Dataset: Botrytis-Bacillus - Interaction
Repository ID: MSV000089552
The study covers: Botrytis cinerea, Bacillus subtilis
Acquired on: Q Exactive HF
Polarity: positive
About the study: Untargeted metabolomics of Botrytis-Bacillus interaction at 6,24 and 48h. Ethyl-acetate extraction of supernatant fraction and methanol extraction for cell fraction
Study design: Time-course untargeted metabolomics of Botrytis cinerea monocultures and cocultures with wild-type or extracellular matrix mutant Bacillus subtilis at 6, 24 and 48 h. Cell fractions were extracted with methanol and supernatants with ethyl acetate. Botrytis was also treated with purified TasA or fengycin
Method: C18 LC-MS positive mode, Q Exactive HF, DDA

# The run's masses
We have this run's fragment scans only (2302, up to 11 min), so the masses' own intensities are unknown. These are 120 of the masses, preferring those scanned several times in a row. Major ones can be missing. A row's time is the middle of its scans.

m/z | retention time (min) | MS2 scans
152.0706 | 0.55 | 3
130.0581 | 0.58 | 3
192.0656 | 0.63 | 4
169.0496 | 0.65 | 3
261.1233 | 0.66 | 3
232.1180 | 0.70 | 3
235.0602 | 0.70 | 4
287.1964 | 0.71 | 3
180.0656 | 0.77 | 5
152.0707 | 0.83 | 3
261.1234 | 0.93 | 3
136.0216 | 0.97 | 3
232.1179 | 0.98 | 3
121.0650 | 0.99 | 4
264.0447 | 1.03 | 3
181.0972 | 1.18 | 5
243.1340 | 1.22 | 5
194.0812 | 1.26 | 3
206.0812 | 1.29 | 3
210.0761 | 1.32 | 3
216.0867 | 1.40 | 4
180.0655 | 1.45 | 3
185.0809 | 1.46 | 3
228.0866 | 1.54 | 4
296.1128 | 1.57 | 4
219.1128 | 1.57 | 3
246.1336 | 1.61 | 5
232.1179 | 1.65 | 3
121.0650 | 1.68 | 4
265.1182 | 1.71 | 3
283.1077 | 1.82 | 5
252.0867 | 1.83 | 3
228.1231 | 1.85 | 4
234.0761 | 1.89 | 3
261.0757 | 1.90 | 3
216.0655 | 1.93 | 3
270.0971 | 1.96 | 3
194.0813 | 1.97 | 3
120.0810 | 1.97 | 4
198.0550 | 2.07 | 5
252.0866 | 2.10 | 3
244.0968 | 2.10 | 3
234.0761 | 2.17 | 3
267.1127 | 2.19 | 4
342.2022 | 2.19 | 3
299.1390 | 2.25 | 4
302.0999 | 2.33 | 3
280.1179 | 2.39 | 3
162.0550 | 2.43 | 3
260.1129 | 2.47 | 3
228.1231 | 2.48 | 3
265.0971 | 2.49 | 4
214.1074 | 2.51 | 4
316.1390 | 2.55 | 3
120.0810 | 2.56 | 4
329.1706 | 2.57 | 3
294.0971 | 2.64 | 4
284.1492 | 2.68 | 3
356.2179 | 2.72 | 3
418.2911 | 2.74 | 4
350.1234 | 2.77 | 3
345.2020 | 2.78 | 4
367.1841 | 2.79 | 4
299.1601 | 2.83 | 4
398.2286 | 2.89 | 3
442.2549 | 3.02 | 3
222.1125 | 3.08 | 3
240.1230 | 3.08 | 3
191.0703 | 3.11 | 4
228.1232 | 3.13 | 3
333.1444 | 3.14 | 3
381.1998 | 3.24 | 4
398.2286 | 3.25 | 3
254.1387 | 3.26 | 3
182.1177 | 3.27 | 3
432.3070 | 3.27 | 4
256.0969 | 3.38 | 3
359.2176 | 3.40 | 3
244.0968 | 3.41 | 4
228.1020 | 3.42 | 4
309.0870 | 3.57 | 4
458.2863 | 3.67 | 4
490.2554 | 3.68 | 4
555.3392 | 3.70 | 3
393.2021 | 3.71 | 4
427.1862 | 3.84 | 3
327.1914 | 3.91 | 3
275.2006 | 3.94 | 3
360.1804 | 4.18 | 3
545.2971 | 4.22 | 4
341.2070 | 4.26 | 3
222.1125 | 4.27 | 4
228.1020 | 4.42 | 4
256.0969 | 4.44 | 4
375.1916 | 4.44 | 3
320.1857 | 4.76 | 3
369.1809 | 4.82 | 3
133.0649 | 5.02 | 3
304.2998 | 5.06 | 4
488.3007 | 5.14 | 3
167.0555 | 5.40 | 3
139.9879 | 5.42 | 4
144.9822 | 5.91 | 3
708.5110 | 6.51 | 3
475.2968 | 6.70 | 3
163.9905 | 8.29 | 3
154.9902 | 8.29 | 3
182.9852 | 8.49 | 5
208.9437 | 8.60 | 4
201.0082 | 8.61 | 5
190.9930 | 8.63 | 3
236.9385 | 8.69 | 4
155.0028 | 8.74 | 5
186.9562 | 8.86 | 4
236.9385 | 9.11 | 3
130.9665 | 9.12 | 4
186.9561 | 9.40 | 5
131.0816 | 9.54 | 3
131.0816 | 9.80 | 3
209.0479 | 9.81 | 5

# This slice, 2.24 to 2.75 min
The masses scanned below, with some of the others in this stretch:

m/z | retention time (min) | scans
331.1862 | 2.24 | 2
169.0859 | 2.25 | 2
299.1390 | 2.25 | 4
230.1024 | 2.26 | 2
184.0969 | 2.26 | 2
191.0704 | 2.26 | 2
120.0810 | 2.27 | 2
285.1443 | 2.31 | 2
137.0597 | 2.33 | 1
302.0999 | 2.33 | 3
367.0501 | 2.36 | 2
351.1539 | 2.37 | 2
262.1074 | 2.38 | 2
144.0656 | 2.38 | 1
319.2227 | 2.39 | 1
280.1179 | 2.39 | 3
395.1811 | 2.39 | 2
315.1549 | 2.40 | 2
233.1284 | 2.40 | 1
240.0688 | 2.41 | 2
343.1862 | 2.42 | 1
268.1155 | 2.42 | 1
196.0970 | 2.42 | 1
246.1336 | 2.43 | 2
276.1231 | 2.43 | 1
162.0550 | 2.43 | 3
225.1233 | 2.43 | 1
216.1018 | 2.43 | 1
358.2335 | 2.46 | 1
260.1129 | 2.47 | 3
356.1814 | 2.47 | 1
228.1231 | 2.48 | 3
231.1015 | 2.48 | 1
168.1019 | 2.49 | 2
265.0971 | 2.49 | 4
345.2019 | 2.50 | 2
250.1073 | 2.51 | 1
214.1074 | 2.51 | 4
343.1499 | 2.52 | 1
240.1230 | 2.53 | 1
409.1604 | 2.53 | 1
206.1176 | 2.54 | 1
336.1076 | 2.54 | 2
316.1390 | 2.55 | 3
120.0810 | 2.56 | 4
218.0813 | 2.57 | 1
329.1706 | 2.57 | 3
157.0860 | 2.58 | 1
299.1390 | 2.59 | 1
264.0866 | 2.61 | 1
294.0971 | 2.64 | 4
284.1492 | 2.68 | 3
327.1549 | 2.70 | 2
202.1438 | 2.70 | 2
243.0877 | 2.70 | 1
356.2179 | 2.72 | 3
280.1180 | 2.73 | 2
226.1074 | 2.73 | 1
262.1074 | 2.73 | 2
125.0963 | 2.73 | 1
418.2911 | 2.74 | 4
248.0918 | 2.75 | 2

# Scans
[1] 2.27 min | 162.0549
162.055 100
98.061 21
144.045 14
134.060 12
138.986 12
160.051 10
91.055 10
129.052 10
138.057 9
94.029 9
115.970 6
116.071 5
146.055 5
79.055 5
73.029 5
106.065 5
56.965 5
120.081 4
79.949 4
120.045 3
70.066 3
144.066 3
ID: The ion is C9H8NO2+.

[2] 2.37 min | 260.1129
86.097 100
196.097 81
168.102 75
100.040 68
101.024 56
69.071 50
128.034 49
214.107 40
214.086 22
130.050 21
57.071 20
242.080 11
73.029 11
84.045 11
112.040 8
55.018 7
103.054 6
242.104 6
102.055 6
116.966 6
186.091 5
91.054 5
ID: C11H18NO6+; most likely C11H17NO6 as [M+H]+. No structure assigned. (p = 0.95). Class: Carboxylic acids and derivatives.
Possible structures for C11H17NO6 [M+H]+ (probability):
  CCC(C)C(NC(=O)C(=O)CCC(=O)O)C(=O)O (in silico) 0.19
  other 0.81
Assigned peaks:
  55.018 C3H3O+
  57.071 C4H9+
  69.071 C5H9+
  73.029 C3H5O2+
  84.045 C4H6NO+
  86.097 C5H12N+
  91.054 C7H7+
  100.040 C4H6NO2+
  101.024 C4H5O3+
  102.055 C4H8NO2+
  103.054 C8H7+
  112.040 C5H6NO2+
  128.034 C5H6NO3+
  130.050 C5H8NO3+
  168.102 C9H14NO2+ loss of C2H4O4
  196.097 C10H14NO3+ loss of CH2O2 + H2O
  214.107 C10H16NO4+ loss of CH2O2

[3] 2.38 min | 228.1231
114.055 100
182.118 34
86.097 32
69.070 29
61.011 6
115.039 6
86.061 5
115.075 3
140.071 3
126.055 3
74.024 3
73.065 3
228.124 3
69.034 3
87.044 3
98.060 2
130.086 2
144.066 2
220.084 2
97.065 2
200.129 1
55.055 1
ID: The ion is C11H18NO4+. (p = 1.00). Class: Carboxylic acids and derivatives.
Possible structures (probability):
  CCC(C)C(C(=O)O)N1C(=O)CC(C)C1=O as [M+H]+ 0.06
  CCC(C)C(NC(=O)C(C)CC(=O)O)C(=O)O as [M+H-H2O]+ (in silico) 0.04
  other 0.90
Assigned peaks:
  69.070 C5H9+
  86.061 C4H8NO+
  86.097 C5H12N+
  114.055 C5H8NO2+
  115.039 C5H7O3+
  182.118 C10H16NO2+ loss of CH2O2
  228.124 C11H18NO4+ (precursor)

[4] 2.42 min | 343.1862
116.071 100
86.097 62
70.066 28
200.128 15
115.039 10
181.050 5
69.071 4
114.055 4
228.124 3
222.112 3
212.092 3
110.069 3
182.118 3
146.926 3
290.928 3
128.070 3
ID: C16H27N2O6+; most likely C16H26N2O6 as [M+H]+. No structure assigned. (p = 0.99). Class: Carboxylic acids and derivatives.
Possible structures for C16H26N2O6 [M+H]+ (probability):
  CCC(C)C(NC(=O)CCCC(=O)O)C(=O)N1CCCC1C(=O)O (in silico) 0.12
  other 0.88
Assigned peaks:
  69.071 C5H9+
  70.066 C4H8N+
  86.097 C5H12N+
  115.039 C5H7O3+
  116.071 C5H10NO2+
  181.050 C9H9O4+
  200.128 C10H18NO3+

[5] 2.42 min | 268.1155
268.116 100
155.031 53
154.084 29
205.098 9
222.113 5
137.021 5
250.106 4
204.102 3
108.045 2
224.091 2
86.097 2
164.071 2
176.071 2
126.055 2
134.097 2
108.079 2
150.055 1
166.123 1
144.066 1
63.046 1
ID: C11H19NNaO5+; most likely C11H19NO5 as [M+Na]+. No structure assigned. (p = 0.97). Class: Carboxylic acids and derivatives.
Assigned peaks:
  108.045 C6H6NO+
  137.021 C5H6NaO3+
  154.084 C6H13NNaO2+
  155.031 C5H8NaO4+
  250.106 C11H17NNaO4+ loss of H2O
  268.116 C11H19NNaO5+ (precursor)

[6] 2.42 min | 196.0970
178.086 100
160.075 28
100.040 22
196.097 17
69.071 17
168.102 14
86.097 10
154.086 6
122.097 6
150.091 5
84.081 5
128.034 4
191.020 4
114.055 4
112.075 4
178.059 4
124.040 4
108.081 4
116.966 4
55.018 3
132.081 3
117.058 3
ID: The ion is C10H14NO3+. (p = 1.00).
Assigned peaks:
  69.071 C5H9+
  84.081 C5H10N+
  100.040 C4H6NO2+ loss of C6H8O
  112.075 C6H10NO+ loss of C4H4O2
  114.055 C5H8NO2+ loss of C5H6O
  122.097 C8H12N+ loss of C2H2O3
  124.040 C6H6NO2+ loss of C4H8O
  128.034 C5H6NO3+ loss of C5H8
  150.091 C9H12NO+ loss of CH2O2
  154.086 C8H12NO2+ loss of C2H2O
  160.075 C10H10NO+ loss of 2 H2O
  168.102 C9H14NO2+ loss of CO
  178.086 C10H12NO2+ loss of H2O
  196.097 C10H14NO3+ (precursor)

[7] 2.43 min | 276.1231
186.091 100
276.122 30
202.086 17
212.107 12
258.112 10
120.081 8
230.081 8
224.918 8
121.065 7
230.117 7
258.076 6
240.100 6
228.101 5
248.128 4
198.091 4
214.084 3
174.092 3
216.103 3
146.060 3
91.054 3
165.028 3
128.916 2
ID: The ion is C15H18NO4+. (p = 0.99).
Assigned peaks:
  120.081 C8H10N+
  121.065 C8H9O+
  186.091 C12H12NO+ loss of C3H6O3
  202.086 C12H12NO2+ loss of C3H6O2
  212.107 C14H14NO+ loss of CH2O2 + H2O
  230.081 C13H12NO3+ loss of C2H6O
  230.117 C14H16NO2+ loss of CH2O2
  248.128 C14H18NO3+ loss of CO
  276.122 C15H18NO4+ (precursor)

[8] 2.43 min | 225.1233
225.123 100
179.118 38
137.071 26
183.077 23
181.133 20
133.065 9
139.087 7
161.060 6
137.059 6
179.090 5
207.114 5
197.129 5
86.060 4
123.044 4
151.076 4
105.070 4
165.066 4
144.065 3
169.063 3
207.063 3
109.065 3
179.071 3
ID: C11H17N2O3+; most likely C11H16N2O3 as [M+H]+. No structure assigned. (p = 0.71).
Assigned peaks:
  86.060 C4H8NO+
  105.070 C8H9+
  109.065 C7H9O+
  123.044 C7H7O2+
  133.065 C9H9O+ loss of C2H8N2O2
  137.059 C8H9O2+ loss of C3H8N2O
  137.071 C7H9N2O+ loss of C4H8O2
  139.087 C7H11N2O+ loss of C4H6O2
  144.065 C6H10NO3+ loss of C5H7N
  151.076 C9H11O2+ loss of C2H6N2O
  161.060 C10H9O2+
  165.066 C8H9N2O2+ loss of C3H8O
  179.071 C10H11O3+ loss of CH6N2
  179.118 C10H15N2O+ loss of CH2O2
  181.133 C10H17N2O+ loss of CO2
  183.077 C8H11N2O3+ loss of C3H6
  197.129 C10H17N2O2+ loss of CO
  207.114 C11H15N2O2+ loss of H2O
  225.123 C11H17N2O3+ (precursor)

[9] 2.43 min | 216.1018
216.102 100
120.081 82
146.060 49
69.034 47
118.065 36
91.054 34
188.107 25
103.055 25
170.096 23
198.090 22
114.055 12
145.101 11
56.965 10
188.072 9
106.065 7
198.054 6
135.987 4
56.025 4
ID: The ion is C13H14NO2+. (p = 1.00).
Assigned peaks:
  69.034 C4H5O+
  91.054 C7H7+
  103.055 C8H7+
  106.065 C7H8N+
  114.055 C5H8NO2+
  118.065 C8H8N+ loss of C5H6O2
  120.081 C8H10N+ loss of C5H4O2
  145.101 C11H13+ loss of C2HNO2
  146.060 C9H8NO+ loss of C4H6O
  170.096 C12H12N+ loss of CH2O2
  188.072 C11H10NO2+ loss of C2H4
  188.107 C12H14NO+ loss of CO
  216.102 C13H14NO2+ (precursor)

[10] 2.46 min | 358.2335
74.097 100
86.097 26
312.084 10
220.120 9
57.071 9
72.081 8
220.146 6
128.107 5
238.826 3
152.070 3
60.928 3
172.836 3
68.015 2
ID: Low-mass fragments fit 86.097 C5H12N+, 74.097 C4H12N+, 72.081 C4H10N+, 57.071 C4H9+. Commonly read as 86.097 (leucine or isoleucine immonium), though other structures fit. Formula candidates: C17H32N3O5+, score 0.50. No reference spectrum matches.

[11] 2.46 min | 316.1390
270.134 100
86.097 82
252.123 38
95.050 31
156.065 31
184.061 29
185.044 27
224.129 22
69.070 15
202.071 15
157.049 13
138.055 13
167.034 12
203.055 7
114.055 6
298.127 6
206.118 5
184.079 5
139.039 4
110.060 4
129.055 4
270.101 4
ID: C14H22NO7+; most likely C14H21NO7 as [M+H]+. No structure assigned. (p = 0.93). Class: Carboxylic acids and derivatives.
Assigned peaks:
  69.070 C5H9+
  86.097 C5H12N+
  95.050 C6H7O+
  114.055 C5H8NO2+
  138.055 C7H8NO2+
  156.065 C7H10NO3+
  157.049 C7H9O4+
  167.034 C8H7O4+
  184.061 C8H10NO4+
  185.044 C8H9O5+
  202.071 C8H12NO5+
  203.055 C8H11O6+
  206.118 C12H16NO2+
  224.129 C12H18NO3+ loss of C2H4O4
  252.123 C13H18NO4+ loss of CH2O2 + H2O
  270.134 C13H20NO5+ loss of CH2O2

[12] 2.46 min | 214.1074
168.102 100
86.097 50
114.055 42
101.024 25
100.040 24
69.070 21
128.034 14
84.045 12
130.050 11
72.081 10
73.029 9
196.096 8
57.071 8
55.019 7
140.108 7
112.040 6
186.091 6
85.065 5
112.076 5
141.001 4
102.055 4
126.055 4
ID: The ion is C10H16NO4+. (p = 1.00).
Assigned peaks:
  55.019 C3H3O+
  57.071 C4H9+
  69.070 C5H9+
  72.081 C4H10N+
  73.029 C3H5O2+
  84.045 C4H6NO+
  85.065 C5H9O+
  86.097 C5H12N+
  100.040 C4H6NO2+
  101.024 C4H5O3+
  112.040 C5H6NO2+
  112.076 C6H10NO+
  114.055 C5H8NO2+
  128.034 C5H6NO3+ loss of C5H10O
  130.050 C5H8NO3+ loss of C5H8O
  140.108 C8H14NO+ loss of C2H2O3
  168.102 C9H14NO2+ loss of CH2O2
  196.096 C10H14NO3+ loss of H2O

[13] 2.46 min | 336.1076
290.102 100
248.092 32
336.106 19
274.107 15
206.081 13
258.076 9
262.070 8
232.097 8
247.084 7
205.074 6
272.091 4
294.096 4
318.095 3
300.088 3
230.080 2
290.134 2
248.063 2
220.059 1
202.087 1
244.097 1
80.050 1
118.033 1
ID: C16H18NO7+; most likely C16H17NO7 as [M+H]+. No structure assigned. (p = 0.95).
Possible structures for C16H17NO7 [M+H]+ (probability):
  Salfredin A7, CC(C(=O)O)C1Cc2c(cc3c(c2O)CN(C(C)C(=O)O)C3=O)O1 0.19
  other 0.81
Assigned peaks:
  206.081 C11H12NO3+
  232.097 C13H14NO3+
  248.092 C13H14NO4+ loss of C3H4O3
  290.102 C15H16NO5+ loss of CH2O2
  336.106 C16H18NO7+ (precursor)

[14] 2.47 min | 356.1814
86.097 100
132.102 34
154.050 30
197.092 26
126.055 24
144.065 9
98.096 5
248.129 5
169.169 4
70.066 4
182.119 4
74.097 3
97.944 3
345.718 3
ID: Tentative composition C16H26N3O6+. This ion alone may not settle the call. (p = 0.73).
Assigned peaks:
  70.066 C4H8N+
  86.097 C5H12N+
  98.096 C6H12N+
  126.055 C6H8NO2+
  132.102 C6H14NO2+
  144.065 C6H10NO3+
  154.050 C7H8NO3+
  182.119 C10H16NO2+
  197.092 C9H13N2O3+
  248.129 C14H18NO3+

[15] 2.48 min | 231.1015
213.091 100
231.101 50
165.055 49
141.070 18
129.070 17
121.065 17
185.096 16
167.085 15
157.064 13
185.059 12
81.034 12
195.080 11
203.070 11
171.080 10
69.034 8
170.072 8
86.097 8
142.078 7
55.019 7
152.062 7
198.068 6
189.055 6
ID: The ion is C14H15O3+. (p = 1.00).
Assigned peaks:
  55.019 C3H3O+
  69.034 C4H5O+
  81.034 C5H5O+
  121.065 C8H9O+
  129.070 C10H9+
  141.070 C11H9+ loss of C3H6O3
  157.064 C11H9O+ loss of C3H6O2
  165.055 C9H9O3+ loss of C5H6
  167.085 C13H11+ loss of CH2O2 + H2O
  185.059 C12H9O2+ loss of C2H6O
  185.096 C13H13O+ loss of CH2O2
  189.055 C11H9O3+ loss of C3H6
  203.070 C12H11O3+ loss of C2H4
  213.091 C14H13O2+ loss of H2O
  231.101 C14H15O3+ (precursor)

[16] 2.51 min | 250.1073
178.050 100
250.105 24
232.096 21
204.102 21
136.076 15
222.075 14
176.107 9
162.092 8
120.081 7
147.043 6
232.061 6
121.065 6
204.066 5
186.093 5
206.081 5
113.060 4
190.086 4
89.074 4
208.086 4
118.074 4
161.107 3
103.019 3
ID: The ion is C13H16NO4+. (p = 1.00).
Assigned peaks:
  113.060 C6H9O2+
  120.081 C8H10N+
  121.065 C8H9O+
  136.076 C8H10NO+
  162.092 C10H12NO+ loss of C3H4O3
  176.107 C11H14NO+ loss of C2H2O3
  178.050 C9H8NO3+ loss of C4H8O
  186.093 C12H12NO+ loss of CH2O2 + H2O
  190.086 C11H12NO2+ loss of C2H4O2
  204.066 C11H10NO3+ loss of C2H6O
  204.102 C12H14NO2+ loss of CH2O2
  206.081 C11H12NO3+ loss of C2H4O
  250.105 C13H16NO4+ (precursor)

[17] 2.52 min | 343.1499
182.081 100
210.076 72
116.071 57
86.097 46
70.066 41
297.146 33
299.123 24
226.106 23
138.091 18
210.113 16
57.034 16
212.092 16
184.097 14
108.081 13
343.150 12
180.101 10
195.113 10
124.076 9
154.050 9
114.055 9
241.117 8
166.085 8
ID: C15H23N2O7+; most likely C15H22N2O7 as [M+H]+. No structure assigned. (p = 0.86). Class: Carboxylic acids and derivatives.
Assigned peaks:
  57.034 C3H5O+
  70.066 C4H8N+
  86.097 C5H12N+
  108.081 C7H10N+
  114.055 C5H8NO2+
  116.071 C5H10NO2+
  124.076 C7H10NO+
  138.091 C8H12NO+
  154.050 C7H8NO3+
  180.101 C10H14NO2+
  182.081 C9H12NO3+
  184.097 C9H14NO3+
  195.113 C10H15N2O2+
  210.076 C10H12NO4+
  210.113 C11H16NO3+
  212.092 C10H14NO4+
  297.146 C14H21N2O5+ loss of CH2O2
  343.150 C15H23N2O7+ (precursor)

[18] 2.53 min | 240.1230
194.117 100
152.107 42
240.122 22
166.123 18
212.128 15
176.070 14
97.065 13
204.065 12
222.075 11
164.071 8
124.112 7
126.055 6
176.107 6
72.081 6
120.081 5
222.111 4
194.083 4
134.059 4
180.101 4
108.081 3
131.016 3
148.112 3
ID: The ion is C12H18NO4+. (p = 1.00).
Assigned peaks:
  72.081 C4H10N+
  97.065 C6H9O+
  120.081 C8H10N+
  124.112 C8H14N+
  126.055 C6H8NO2+
  152.107 C9H14NO+ loss of C3H4O3
  164.071 C9H10NO2+ loss of C3H8O2
  166.123 C10H16NO+ loss of C2H2O3
  176.070 C10H10NO2+
  176.107 C11H14NO+ loss of CH2O2 + H2O
  194.117 C11H16NO2+ loss of CH2O2
  212.128 C11H18NO3+ loss of CO
  240.122 C12H18NO4+ (precursor)

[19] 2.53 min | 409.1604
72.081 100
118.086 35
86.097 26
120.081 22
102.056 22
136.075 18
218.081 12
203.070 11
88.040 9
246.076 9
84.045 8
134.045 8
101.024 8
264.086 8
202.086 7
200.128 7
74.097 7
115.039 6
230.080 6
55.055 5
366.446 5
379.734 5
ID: Low-mass fragments fit 120.081 C8H10N+, 118.086 C5H12NO2+, 102.056 C4H8NO2+, 101.024 C4H5O3+, 88.040 C3H6NO2+, 86.097 C5H12N+, 84.045 C4H6NO+, 74.097 C4H12N+, 72.081 C4H10N+, 55.055 C4H7+. Commonly read as 120.081 (phenylalanine immonium), 86.097 (leucine or isoleucine immonium), though other structures fit. No formula scored well. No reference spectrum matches.

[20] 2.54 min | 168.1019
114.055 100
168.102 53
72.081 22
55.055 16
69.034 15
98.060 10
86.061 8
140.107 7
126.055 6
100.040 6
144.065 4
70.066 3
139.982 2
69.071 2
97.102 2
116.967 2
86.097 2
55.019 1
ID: The ion is C9H14NO2+. (p = 0.99).
Possible structures for C9H15NO3 [M+H-H2O]+ (probability):
  1-(2-hydroxybutyl)-3-methylpyrrolidine-2,5-dione, CCC(O)CN1C(=O)CC(C)C1=O 0.13
  CC1CC(=O)N(C(C)(C)CO)C1=O 0.03
  other 0.84
Assigned peaks:
  55.055 C4H7+
  69.034 C4H5O+ loss of C5H9NO
  72.081 C4H10N+ loss of C5H4O2
  86.061 C4H8NO+ loss of C5H6O
  98.060 C5H8NO+ loss of C4H6O
  100.040 C4H6NO2+ loss of C5H8
  114.055 C5H8NO2+ loss of C4H6
  126.055 C6H8NO2+ loss of C3H6
  140.107 C8H14NO+ loss of CO
  168.102 C9H14NO2+ (precursor)

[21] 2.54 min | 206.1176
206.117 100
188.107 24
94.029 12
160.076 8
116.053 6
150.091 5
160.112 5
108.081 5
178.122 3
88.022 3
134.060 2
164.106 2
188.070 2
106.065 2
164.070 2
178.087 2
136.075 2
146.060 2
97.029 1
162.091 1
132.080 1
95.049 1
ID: The ion is C12H16NO2+. (p = 0.99).
Assigned peaks:
  94.029 C5H4NO+
  95.049 C6H7O+
  97.029 C5H5O2+
  106.065 C7H8N+
  108.081 C7H10N+ loss of C5H6O2
  132.080 C9H10N+ loss of C3H6O2
  134.060 C8H8NO+ loss of C4H8O
  136.075 C8H10NO+ loss of C4H6O
  146.060 C9H8NO+ loss of C3H8O
  150.091 C9H12NO+ loss of C3H4O
  160.076 C10H10NO+ loss of C2H6O
  160.112 C11H14N+ loss of CH2O2
  162.091 C10H12NO+ loss of C2H4O
  178.087 C10H12NO2+ loss of C2H4
  178.122 C11H16NO+ loss of CO
  188.107 C12H14NO+ loss of H2O
  206.117 C12H16NO2+ (precursor)

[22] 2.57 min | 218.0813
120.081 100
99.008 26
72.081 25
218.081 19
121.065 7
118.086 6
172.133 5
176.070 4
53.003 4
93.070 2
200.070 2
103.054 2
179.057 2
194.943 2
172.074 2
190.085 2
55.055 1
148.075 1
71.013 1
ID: The ion is C12H12NO3+. (p = 1.00).
Assigned peaks:
  99.008 C4H3O3+
  120.081 C8H10N+ loss of C4H2O3
  121.065 C8H9O+ loss of C4H3NO2
  218.081 C12H12NO3+ (precursor)

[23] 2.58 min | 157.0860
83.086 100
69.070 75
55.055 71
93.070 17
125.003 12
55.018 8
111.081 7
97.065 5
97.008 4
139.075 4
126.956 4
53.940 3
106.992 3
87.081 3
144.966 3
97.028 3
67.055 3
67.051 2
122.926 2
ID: The ion is C8H13O3+. (p = 1.00).
Assigned peaks:
  55.018 C3H3O+
  55.055 C4H7+
  69.070 C5H9+ loss of C3H4O3
  83.086 C6H11+ loss of C2H2O3
  93.070 C7H9+ loss of CH2O2 + H2O
  97.065 C6H9O+ loss of C2H4O2
  111.081 C7H11O+ loss of CH2O2

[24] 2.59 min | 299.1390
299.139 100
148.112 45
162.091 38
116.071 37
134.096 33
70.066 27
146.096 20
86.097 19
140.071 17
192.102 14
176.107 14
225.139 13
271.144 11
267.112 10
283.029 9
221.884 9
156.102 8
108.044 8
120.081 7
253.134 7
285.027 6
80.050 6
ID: Tentative composition C17H19N2O3+. (p = 0.76).
Assigned peaks:
  70.066 C4H8N+
  80.050 C5H6N+
  86.097 C5H12N+
  108.044 C6H6NO+
  116.071 C5H10NO2+
  120.081 C8H10N+
  134.096 C9H12N+
  140.071 C7H10NO2+
  146.096 C10H12N+
  148.112 C10H14N+
  156.102 C8H14NO2+
  162.091 C10H12NO+
  176.107 C11H14NO+
  192.102 C11H14NO2+
  225.139 C15H17N2+ loss of C2H2O3
  253.134 C16H17N2O+ loss of CH2O2
  299.139 C17H19N2O3+ (precursor)

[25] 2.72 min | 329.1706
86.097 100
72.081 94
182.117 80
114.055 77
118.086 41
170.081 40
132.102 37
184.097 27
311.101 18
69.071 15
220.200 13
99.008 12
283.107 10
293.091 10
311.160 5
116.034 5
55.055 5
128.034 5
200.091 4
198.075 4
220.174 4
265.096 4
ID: C15H25N2O6+; most likely C15H24N2O6 as [M+H]+. No structure assigned. (p = 0.96). Class: Carboxylic acids and derivatives.
Assigned peaks:
  55.055 C4H7+
  69.071 C5H9+
  72.081 C4H10N+
  86.097 C5H12N+
  99.008 C4H3O3+
  114.055 C5H8NO2+
  116.034 C4H6NO3+
  118.086 C5H12NO2+
  128.034 C5H6NO3+
  132.102 C6H14NO2+
  170.081 C8H12NO3+
  182.117 C10H16NO2+
  184.097 C9H14NO3+
  311.160 C15H23N2O5+ loss of H2O

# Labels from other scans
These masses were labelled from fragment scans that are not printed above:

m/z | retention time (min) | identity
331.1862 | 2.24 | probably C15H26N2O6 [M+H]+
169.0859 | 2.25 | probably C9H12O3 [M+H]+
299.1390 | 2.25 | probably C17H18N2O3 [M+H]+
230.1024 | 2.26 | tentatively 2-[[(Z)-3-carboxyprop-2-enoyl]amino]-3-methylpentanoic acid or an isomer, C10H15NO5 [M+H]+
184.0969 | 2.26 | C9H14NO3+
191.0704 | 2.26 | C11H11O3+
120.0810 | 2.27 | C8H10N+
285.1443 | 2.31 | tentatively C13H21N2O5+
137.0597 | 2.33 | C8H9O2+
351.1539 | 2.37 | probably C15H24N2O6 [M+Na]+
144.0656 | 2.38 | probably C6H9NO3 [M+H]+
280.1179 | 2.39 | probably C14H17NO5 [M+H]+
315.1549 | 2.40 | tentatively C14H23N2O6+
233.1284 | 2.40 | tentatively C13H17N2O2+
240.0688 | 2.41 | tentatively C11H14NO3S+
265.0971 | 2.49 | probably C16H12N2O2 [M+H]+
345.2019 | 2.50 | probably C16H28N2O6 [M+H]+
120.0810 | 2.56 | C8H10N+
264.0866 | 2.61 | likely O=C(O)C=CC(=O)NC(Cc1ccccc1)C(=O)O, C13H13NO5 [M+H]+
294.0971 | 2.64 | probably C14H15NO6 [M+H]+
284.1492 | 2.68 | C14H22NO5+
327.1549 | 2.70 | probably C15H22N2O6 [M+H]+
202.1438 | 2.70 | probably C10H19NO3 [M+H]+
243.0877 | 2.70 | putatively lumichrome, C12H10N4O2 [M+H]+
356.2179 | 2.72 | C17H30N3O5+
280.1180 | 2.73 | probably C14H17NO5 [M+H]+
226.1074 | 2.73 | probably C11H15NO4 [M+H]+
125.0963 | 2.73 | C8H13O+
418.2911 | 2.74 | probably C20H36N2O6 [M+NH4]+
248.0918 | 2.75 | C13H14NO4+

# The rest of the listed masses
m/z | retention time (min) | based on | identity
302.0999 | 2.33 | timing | probably [M+Na]+ of the molecule that gives 280.1179 (C14H17NO5)
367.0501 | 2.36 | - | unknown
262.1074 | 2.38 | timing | probably [M+H-H2O]+ of the molecule that gives 280.1179 (C14H17NO5)
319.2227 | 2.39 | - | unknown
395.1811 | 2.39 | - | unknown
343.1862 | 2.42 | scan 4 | probably C16H26N2O6 [M+H]+
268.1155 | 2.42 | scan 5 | probably C11H19NO5 [M+Na]+
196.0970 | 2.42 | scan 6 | C10H14NO3+
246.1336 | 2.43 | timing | probably [M+H]+ of the molecule that gives 268.1155 (C11H19NO5)
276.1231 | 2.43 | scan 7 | C15H18NO4+
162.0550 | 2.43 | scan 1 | probably C9H8NO2+
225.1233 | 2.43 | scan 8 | probably C11H16N2O3 [M+H]+
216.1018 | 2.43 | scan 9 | C13H14NO2+
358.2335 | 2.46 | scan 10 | unknown
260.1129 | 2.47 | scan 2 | probably C11H17NO6 [M+H]+
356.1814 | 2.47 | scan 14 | tentatively C16H26N3O6+
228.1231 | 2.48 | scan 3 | C11H18NO4+
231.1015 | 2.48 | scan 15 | C14H15O3+
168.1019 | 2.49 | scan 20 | C9H14NO2+
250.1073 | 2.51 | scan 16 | C13H16NO4+
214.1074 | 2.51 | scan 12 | C10H16NO4+
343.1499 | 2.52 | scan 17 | probably C15H22N2O7 [M+H]+
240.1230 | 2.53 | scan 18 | C12H18NO4+
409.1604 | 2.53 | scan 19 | unknown
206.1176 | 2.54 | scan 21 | C12H16NO2+
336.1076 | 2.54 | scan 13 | probably C16H17NO7 [M+H]+
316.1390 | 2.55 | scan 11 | probably C14H21NO7 [M+H]+
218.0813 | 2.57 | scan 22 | C12H12NO3+
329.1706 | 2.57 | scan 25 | probably C15H24N2O6 [M+H]+
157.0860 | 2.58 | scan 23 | C8H13O3+
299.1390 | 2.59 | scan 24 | tentatively C17H19N2O3+
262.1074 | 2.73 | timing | probably [M+H-H2O]+ of the molecule that gives 280.1180 (C14H17NO5)

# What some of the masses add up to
- At 2.39 min, 3 masses probably come from one molecule, C14H17NO5: 280.1179 [M+H]+, 302.0999 [M+Na]+ and 262.1074 [M+H-H2O]+.
- At 2.42 min, 2 masses probably come from one molecule, C11H19NO5: 268.1155 [M+Na]+ and 246.1336 [M+H]+.
- At 2.73 min, 2 masses probably come from one molecule, C14H17NO5: 280.1180 [M+H]+ and 262.1074 [M+H-H2O]+.